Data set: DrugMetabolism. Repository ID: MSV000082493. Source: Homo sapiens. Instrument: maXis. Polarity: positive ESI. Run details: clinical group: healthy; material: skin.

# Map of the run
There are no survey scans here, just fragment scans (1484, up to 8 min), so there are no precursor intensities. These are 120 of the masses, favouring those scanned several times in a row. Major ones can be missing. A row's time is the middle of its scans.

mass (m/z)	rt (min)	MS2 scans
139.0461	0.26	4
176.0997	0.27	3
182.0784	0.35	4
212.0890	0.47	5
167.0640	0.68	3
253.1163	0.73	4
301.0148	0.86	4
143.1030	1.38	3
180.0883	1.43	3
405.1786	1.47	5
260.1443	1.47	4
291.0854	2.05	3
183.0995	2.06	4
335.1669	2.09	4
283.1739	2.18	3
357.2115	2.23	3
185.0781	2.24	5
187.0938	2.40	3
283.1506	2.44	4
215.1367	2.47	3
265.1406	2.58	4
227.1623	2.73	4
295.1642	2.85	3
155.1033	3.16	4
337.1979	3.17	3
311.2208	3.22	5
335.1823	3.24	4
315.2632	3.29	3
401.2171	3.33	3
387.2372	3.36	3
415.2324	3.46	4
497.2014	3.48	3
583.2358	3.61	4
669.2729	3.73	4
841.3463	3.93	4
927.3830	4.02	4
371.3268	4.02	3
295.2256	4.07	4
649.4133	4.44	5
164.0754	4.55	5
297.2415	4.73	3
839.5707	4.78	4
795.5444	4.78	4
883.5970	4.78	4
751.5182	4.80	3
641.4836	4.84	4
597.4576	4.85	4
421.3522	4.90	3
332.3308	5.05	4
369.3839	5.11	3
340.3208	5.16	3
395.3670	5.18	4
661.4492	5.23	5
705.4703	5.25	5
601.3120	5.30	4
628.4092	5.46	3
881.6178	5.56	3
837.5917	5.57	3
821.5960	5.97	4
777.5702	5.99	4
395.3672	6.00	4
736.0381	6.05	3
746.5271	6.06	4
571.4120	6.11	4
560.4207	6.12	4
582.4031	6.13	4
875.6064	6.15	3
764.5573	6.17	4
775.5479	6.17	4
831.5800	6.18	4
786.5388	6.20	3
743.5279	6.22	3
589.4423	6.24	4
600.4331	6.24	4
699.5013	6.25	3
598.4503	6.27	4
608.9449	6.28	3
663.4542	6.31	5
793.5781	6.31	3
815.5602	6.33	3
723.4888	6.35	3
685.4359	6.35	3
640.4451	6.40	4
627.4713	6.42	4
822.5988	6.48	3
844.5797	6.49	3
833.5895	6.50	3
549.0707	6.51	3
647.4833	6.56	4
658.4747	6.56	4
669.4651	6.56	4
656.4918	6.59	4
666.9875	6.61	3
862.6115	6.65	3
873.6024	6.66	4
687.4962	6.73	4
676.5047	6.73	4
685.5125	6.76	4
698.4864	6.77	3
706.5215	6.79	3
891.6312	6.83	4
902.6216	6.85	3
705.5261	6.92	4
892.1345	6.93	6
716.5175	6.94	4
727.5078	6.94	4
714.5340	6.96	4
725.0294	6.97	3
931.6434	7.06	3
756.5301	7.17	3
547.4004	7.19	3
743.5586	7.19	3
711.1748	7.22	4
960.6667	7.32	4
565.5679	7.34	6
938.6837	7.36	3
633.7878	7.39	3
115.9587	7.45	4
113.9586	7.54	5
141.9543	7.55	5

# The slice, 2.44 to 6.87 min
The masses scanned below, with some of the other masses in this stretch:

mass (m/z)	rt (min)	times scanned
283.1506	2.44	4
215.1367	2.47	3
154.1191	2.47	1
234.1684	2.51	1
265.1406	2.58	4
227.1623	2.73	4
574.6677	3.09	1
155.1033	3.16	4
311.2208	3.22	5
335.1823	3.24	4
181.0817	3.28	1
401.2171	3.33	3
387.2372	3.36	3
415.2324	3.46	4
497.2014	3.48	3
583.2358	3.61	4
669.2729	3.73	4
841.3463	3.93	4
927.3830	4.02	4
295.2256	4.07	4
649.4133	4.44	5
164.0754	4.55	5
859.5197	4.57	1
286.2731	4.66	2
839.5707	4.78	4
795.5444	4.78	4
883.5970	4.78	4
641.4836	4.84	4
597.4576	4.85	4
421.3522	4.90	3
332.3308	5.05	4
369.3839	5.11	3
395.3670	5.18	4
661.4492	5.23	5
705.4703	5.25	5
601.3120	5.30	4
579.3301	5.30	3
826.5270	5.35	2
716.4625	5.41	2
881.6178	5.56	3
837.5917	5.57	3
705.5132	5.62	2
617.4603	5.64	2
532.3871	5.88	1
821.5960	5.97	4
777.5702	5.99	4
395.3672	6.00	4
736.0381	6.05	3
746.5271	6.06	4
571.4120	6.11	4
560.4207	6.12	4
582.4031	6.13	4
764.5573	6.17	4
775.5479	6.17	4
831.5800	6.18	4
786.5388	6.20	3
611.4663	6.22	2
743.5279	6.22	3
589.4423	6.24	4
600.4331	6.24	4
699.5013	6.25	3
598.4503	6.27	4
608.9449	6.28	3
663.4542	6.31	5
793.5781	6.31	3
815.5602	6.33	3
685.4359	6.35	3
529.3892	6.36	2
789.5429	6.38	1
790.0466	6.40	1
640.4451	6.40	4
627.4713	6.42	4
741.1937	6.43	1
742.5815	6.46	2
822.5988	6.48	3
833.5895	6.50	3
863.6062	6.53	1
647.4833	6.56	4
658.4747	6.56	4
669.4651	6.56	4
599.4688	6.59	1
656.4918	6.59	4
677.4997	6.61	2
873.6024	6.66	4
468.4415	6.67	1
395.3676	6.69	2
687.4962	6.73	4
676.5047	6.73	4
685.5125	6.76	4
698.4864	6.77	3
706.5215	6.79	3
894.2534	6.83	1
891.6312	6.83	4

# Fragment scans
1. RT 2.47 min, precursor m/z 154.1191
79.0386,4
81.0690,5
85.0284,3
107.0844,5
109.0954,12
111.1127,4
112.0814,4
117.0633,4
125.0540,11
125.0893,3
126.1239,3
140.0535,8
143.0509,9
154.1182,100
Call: Mass differences fit CO to 126.1239, HNCO to 111.1127. By mass alone: 79.0386 C2H7O3+.

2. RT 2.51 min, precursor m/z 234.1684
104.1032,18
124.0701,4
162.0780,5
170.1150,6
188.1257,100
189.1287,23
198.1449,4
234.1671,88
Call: Ion formula probably C11H24NO4+.
Peak formulas, by exact mass:
170.1150 C9H16NO2+
188.1257 C9H18NO3+
234.1671 C11H24NO4+ (precursor)
Chance of each structure for C11H23NO4 [M+H]+:
N-(3-ethoxypropyl)-2,4-dihydroxy-3,3-dimethylbutanamide, CCOCCCNC(=O)C(O)C(C)(C)CO (0.38)
something else (0.62)

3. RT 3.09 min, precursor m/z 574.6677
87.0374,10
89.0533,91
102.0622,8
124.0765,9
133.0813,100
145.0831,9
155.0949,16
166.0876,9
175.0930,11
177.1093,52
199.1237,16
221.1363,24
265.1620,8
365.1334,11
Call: By mass alone: 124.0765 C7H10NO+.

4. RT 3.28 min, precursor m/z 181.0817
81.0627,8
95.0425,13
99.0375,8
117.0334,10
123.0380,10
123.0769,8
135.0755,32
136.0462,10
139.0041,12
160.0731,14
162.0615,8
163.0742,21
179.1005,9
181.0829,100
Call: Mass differences fit CH2O2 to 135.0755.

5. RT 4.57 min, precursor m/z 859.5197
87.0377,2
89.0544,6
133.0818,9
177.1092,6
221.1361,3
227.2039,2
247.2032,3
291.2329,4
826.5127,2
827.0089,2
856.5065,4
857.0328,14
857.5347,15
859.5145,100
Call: No annotation.

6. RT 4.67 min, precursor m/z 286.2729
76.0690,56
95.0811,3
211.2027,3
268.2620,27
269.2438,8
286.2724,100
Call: Ion formula probably C17H36NO2+.

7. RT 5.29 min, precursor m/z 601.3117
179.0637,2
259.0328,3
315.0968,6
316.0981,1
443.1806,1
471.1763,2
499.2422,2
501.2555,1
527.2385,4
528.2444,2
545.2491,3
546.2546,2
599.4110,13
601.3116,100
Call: Ion C28H51NaO10P+, likely [M+Na]+ of C28H51O10P; structure open. This scan alone may not settle the call.
Peak formulas, by exact mass:
443.1806 C19H33NaO8P+
471.1763 C20H33NaO9P+
527.2385 C24H41NaO9P+
545.2491 C24H43NaO10P+
601.3116 C28H51NaO10P+ (precursor)

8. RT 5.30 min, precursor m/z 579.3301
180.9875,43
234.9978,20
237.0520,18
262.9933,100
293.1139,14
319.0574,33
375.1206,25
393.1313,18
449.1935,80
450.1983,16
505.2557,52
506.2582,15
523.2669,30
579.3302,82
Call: Appears at about the same time as scan 7, and together they fit one molecule, C28H51O10P, as [M+Na]+ there and [M+H]+ here. The ion is then C28H52O10P+.
Peak formulas, by exact mass:
180.9875 C4H6O6P+
234.9978 C7H8O7P+
262.9933 C8H8O8P+
393.1313 C16H26O9P+
449.1935 C20H34O9P+
505.2557 C24H42O9P+
523.2669 C24H44O10P+
579.3302 C28H52O10P+ (precursor)

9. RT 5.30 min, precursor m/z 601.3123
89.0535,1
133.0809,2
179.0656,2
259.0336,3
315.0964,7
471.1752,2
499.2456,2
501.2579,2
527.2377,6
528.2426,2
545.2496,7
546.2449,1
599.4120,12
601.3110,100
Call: Ion C28H51NaO10P+, likely [M+Na]+ of C28H51O10P; structure open. This scan alone may not settle the call.
Peak formulas, by exact mass:
179.0656 C8H12NaO3+
471.1752 C20H33NaO9P+
527.2377 C24H41NaO9P+
545.2496 C24H43NaO10P+
601.3110 C28H51NaO10P+ (precursor)

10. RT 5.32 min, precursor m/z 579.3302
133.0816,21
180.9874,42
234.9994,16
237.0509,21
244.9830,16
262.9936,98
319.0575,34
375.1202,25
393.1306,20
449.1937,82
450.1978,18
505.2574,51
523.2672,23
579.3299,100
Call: Comes out with scan 7, and together they fit one molecule, C28H51O10P, as [M+Na]+ there and [M+H]+ here. That would make the ion C28H52O10P+.
Peak formulas, by exact mass:
180.9874 C4H6O6P+
237.0509 C8H14O6P+
244.9830 C8H6O7P+
393.1306 C16H26O9P+
449.1937 C20H34O9P+
505.2574 C24H42O9P+
523.2672 C24H44O10P+
579.3299 C28H52O10P+ (precursor)

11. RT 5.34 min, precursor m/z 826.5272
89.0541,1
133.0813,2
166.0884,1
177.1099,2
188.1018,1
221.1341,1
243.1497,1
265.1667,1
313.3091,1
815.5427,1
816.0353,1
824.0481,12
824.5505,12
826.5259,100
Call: Ion formula probably C46H78NNaO8P+. Another ion of the same compound would help confirm this.

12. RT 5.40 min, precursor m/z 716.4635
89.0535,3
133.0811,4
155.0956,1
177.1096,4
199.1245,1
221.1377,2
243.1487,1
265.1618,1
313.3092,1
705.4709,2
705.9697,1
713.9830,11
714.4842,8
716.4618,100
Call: Ion formula probably C34H70NO12S+. This scan alone may not settle the call.

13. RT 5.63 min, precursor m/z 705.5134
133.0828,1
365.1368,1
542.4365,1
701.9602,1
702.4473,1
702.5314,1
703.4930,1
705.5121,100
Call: Ion formula probably C36H74NaO11+. Another ion of the same compound would help confirm this.

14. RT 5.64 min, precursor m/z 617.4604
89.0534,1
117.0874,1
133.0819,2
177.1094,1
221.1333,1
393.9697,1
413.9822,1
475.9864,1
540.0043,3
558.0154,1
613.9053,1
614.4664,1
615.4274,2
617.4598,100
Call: The ion is C32H66NaO9+. Another ion of the same compound would help confirm this.

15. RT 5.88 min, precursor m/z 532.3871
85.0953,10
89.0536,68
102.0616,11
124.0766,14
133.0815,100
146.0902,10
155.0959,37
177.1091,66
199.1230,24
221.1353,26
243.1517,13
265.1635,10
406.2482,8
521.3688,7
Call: By mass alone: 146.0902 C5H12N3O2+, 124.0766 C7H10NO+.

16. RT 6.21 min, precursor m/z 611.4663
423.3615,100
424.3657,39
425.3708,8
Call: Ion C39H63O5+, likely [M+H]+ of C39H62O5; structure open.
Peak formulas, by exact mass:
423.3615 C30H47O+

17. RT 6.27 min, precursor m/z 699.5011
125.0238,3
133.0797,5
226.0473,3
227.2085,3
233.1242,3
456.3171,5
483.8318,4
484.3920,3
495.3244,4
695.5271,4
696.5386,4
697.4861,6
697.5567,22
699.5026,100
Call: Likely inorganic or metal-containing ion. This scan alone may not settle the call.

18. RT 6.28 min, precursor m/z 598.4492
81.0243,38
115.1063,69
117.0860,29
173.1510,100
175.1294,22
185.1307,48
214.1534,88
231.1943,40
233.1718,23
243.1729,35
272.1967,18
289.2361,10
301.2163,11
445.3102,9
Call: Ion C30H64NO10+, likely [M+NH4]+ of C30H60O10; structure open. This scan alone may not settle the call.
Peak formulas, by exact mass:
173.1510 C10H21O2+
185.1307 C14H17+
231.1943 C13H27O3+
233.1718 C12H25O4+
243.1729 C17H23O+
289.2361 C16H33O4+
301.2163 C20H29O2+

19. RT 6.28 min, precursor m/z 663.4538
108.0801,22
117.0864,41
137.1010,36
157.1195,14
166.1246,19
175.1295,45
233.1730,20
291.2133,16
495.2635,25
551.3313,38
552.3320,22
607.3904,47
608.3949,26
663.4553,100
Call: The ion is C42H64O4P+. This scan alone may not settle the call.

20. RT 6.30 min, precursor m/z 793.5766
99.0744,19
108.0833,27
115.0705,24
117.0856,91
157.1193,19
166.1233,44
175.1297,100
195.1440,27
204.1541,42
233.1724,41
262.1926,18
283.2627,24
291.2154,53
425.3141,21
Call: The ion is C44H83NaO8P+. Another ion of the same compound would help confirm this. Some main peaks are unassigned, so the spectrum may be mixed.

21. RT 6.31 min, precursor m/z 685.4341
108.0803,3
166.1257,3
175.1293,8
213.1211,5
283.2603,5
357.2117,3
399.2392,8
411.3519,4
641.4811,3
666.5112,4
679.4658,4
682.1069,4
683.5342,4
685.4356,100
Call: The ion is C42H63NaO4P+. Another ion of the same compound would help confirm this.

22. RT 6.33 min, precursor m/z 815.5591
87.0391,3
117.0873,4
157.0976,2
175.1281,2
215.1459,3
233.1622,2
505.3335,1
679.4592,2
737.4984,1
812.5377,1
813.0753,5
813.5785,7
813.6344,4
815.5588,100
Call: Ion formula probably C46H81NaO8P+. Another ion of the same compound would help confirm this.

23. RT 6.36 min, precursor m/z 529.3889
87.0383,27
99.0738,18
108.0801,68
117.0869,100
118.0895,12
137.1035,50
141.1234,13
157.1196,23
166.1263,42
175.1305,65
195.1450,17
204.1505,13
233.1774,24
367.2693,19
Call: Ion formula probably C33H53O5+. Another ion of the same compound would help confirm this. Some main peaks are unassigned, so the spectrum may be mixed.

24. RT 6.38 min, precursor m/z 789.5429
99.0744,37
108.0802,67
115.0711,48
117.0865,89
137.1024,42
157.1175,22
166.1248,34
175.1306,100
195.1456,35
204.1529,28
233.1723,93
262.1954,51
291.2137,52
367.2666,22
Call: Ion formula probably C46H78O8P+. Another ion of the same compound would help confirm this. Some main peaks are unassigned, so the spectrum may be mixed.

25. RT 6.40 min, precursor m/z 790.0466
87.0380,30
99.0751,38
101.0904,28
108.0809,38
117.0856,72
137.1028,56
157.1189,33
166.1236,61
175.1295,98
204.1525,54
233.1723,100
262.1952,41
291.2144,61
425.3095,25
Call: By mass alone: 166.1236 C10H16NO+, 108.0809 C7H10N+.

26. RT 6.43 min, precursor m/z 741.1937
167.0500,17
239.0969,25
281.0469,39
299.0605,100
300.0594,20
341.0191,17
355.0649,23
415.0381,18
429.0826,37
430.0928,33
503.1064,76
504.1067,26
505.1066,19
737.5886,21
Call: Likely siloxane background ion.

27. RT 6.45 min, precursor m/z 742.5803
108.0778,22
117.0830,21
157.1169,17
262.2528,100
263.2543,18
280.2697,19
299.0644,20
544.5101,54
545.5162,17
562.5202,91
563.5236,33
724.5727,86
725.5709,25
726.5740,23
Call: Ion C42H80NO9+, likely [M+H]+ of C42H79NO9; structure open. This scan alone may not settle the call.
Peak formulas, by exact mass:
262.2528 C18H32N+
544.5101 C36H66NO2+
562.5202 C36H68NO3+
724.5727 C42H78NO8+

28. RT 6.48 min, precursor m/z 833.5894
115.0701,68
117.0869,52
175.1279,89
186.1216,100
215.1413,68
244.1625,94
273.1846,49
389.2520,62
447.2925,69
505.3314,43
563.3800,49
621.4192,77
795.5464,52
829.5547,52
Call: Ion formula probably C48H83NO8P+. What was isolated is the M+1 isotope of that ion.

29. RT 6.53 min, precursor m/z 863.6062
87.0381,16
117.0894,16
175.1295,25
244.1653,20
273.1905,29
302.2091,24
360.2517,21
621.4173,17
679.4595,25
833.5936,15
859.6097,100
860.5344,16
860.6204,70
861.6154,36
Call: Mass differences fit CH2O to 833.5936.

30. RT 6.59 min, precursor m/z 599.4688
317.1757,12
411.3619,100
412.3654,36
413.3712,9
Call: Ion C38H63O5+, likely [M+H]+ of C38H62O5; structure open. This scan alone may not settle the call.
Peak formulas, by exact mass:
317.1757 C19H25O4+
411.3619 C29H47O+
Chance of each structure for C38H62O5 [M+H]+:
CCC(CCC(C)C1CCC2C3C(=O)C=C4CC(OC(=O)CCCCCCCC(=O)O)CCC4(C)C3CCC12C)C(C)C (in silico) (0.11)
something else (0.89)

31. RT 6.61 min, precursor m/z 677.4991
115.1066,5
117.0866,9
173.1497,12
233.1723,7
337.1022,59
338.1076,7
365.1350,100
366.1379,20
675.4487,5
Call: Ion formula probably C37H70N2NaO7+. This scan alone may not settle the call.

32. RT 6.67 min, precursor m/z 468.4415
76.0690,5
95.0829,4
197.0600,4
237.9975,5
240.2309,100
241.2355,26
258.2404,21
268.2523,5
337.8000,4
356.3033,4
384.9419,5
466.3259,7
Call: Ion formula probably C29H58NO3+.
Peak formulas, by exact mass:
240.2309 C15H30NO+
258.2404 C15H32NO2+

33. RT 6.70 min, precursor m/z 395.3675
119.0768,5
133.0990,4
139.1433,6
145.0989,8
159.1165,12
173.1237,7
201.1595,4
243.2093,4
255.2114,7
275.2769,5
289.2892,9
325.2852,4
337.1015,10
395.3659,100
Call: Ion formula probably C29H47+. This scan alone may not settle the call.

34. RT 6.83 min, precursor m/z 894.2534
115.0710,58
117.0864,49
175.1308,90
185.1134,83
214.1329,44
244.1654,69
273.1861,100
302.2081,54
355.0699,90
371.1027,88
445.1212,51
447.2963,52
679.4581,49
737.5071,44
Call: Likely siloxane background ion. This scan alone may not settle the call.

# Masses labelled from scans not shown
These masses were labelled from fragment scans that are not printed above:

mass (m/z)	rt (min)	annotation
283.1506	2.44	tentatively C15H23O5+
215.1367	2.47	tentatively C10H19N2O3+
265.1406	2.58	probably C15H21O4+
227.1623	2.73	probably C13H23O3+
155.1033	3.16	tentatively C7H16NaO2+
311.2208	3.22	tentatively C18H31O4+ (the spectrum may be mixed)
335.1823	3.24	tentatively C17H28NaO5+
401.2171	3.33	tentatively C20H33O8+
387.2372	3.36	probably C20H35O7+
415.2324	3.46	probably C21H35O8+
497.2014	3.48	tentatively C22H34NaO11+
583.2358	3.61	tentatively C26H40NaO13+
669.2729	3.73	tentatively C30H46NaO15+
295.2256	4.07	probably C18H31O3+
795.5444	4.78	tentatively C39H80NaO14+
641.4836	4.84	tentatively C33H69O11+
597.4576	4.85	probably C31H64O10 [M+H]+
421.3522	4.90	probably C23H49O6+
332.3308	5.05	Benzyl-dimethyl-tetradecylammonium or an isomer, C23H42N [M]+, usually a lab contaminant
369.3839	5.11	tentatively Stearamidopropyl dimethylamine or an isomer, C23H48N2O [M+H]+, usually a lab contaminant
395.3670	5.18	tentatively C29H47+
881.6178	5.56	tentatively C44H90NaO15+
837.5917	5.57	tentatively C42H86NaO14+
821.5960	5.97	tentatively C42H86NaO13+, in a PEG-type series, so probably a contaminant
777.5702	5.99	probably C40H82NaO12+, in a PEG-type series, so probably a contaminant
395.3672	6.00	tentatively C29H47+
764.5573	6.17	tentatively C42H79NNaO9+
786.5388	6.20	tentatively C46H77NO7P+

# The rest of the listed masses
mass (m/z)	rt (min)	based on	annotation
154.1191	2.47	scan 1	not assigned
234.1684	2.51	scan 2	tentatively C11H24NO4+
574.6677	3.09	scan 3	not assigned
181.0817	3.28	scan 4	not assigned
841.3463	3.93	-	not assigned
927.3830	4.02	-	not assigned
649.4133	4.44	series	likely a PEG-type polymer or detergent, in a series 44.026 Da apart in neutral mass
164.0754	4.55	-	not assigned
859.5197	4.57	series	likely a PEG-type polymer or detergent, in a series 44.026 Da apart in neutral mass
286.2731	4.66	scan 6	tentatively C17H36NO2+
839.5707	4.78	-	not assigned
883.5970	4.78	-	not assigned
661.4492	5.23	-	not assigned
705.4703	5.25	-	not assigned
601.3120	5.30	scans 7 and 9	probably C28H51O10P [M+Na]+
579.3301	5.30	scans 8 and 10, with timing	probably [M+H]+ of the molecule that gives 601.3120 (C28H51O10P)
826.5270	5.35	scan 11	tentatively C46H78NNaO8P+, in a PEG-type series, so probably a contaminant
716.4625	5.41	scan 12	tentatively C34H70NO12S+, in a PEG-type series, so probably a contaminant
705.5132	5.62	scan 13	tentatively C36H74NaO11+
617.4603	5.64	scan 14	probably C32H66NaO9+
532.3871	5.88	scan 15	not assigned
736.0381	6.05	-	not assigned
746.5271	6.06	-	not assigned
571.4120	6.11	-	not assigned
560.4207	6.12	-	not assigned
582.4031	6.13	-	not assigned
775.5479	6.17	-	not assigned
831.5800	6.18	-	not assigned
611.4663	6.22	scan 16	probably C39H62O5 [M+H]+
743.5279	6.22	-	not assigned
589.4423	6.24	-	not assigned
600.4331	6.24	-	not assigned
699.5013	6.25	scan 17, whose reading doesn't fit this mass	not assigned
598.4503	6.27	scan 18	probably C30H60O10 [M+NH4]+
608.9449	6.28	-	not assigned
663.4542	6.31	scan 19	probably C42H64O4P+
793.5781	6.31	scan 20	probably C44H83NaO8P+ (the spectrum may be mixed)
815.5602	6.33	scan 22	tentatively C46H81NaO8P+
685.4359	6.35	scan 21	probably C42H63NaO4P+
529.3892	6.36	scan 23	tentatively C33H53O5+ (the spectrum may be mixed)
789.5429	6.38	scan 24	tentatively C46H78O8P+ (the spectrum may be mixed)
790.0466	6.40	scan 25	not assigned
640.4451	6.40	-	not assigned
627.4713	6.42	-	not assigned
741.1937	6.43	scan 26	probably a siloxane background ion
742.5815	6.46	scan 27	probably C42H79NO9 [M+H]+
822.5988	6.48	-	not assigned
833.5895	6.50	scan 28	perhaps an isotope peak of C48H83NO8P+
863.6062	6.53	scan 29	not assigned
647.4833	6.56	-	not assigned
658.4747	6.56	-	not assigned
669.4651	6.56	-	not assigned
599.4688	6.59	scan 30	probably C38H62O5 [M+H]+
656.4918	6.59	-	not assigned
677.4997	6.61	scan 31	tentatively C37H70N2NaO7+
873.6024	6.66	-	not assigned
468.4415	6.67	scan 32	tentatively C29H58NO3+
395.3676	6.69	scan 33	tentatively C29H47+
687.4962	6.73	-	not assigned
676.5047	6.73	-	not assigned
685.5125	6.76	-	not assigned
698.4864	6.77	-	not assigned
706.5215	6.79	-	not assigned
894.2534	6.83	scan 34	probably a siloxane background ion
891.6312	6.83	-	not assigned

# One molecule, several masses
- At 5.30 min, 2 masses probably come from one molecule, C28H51O10P: 601.3120 [M+Na]+ and 579.3301 [M+H]+.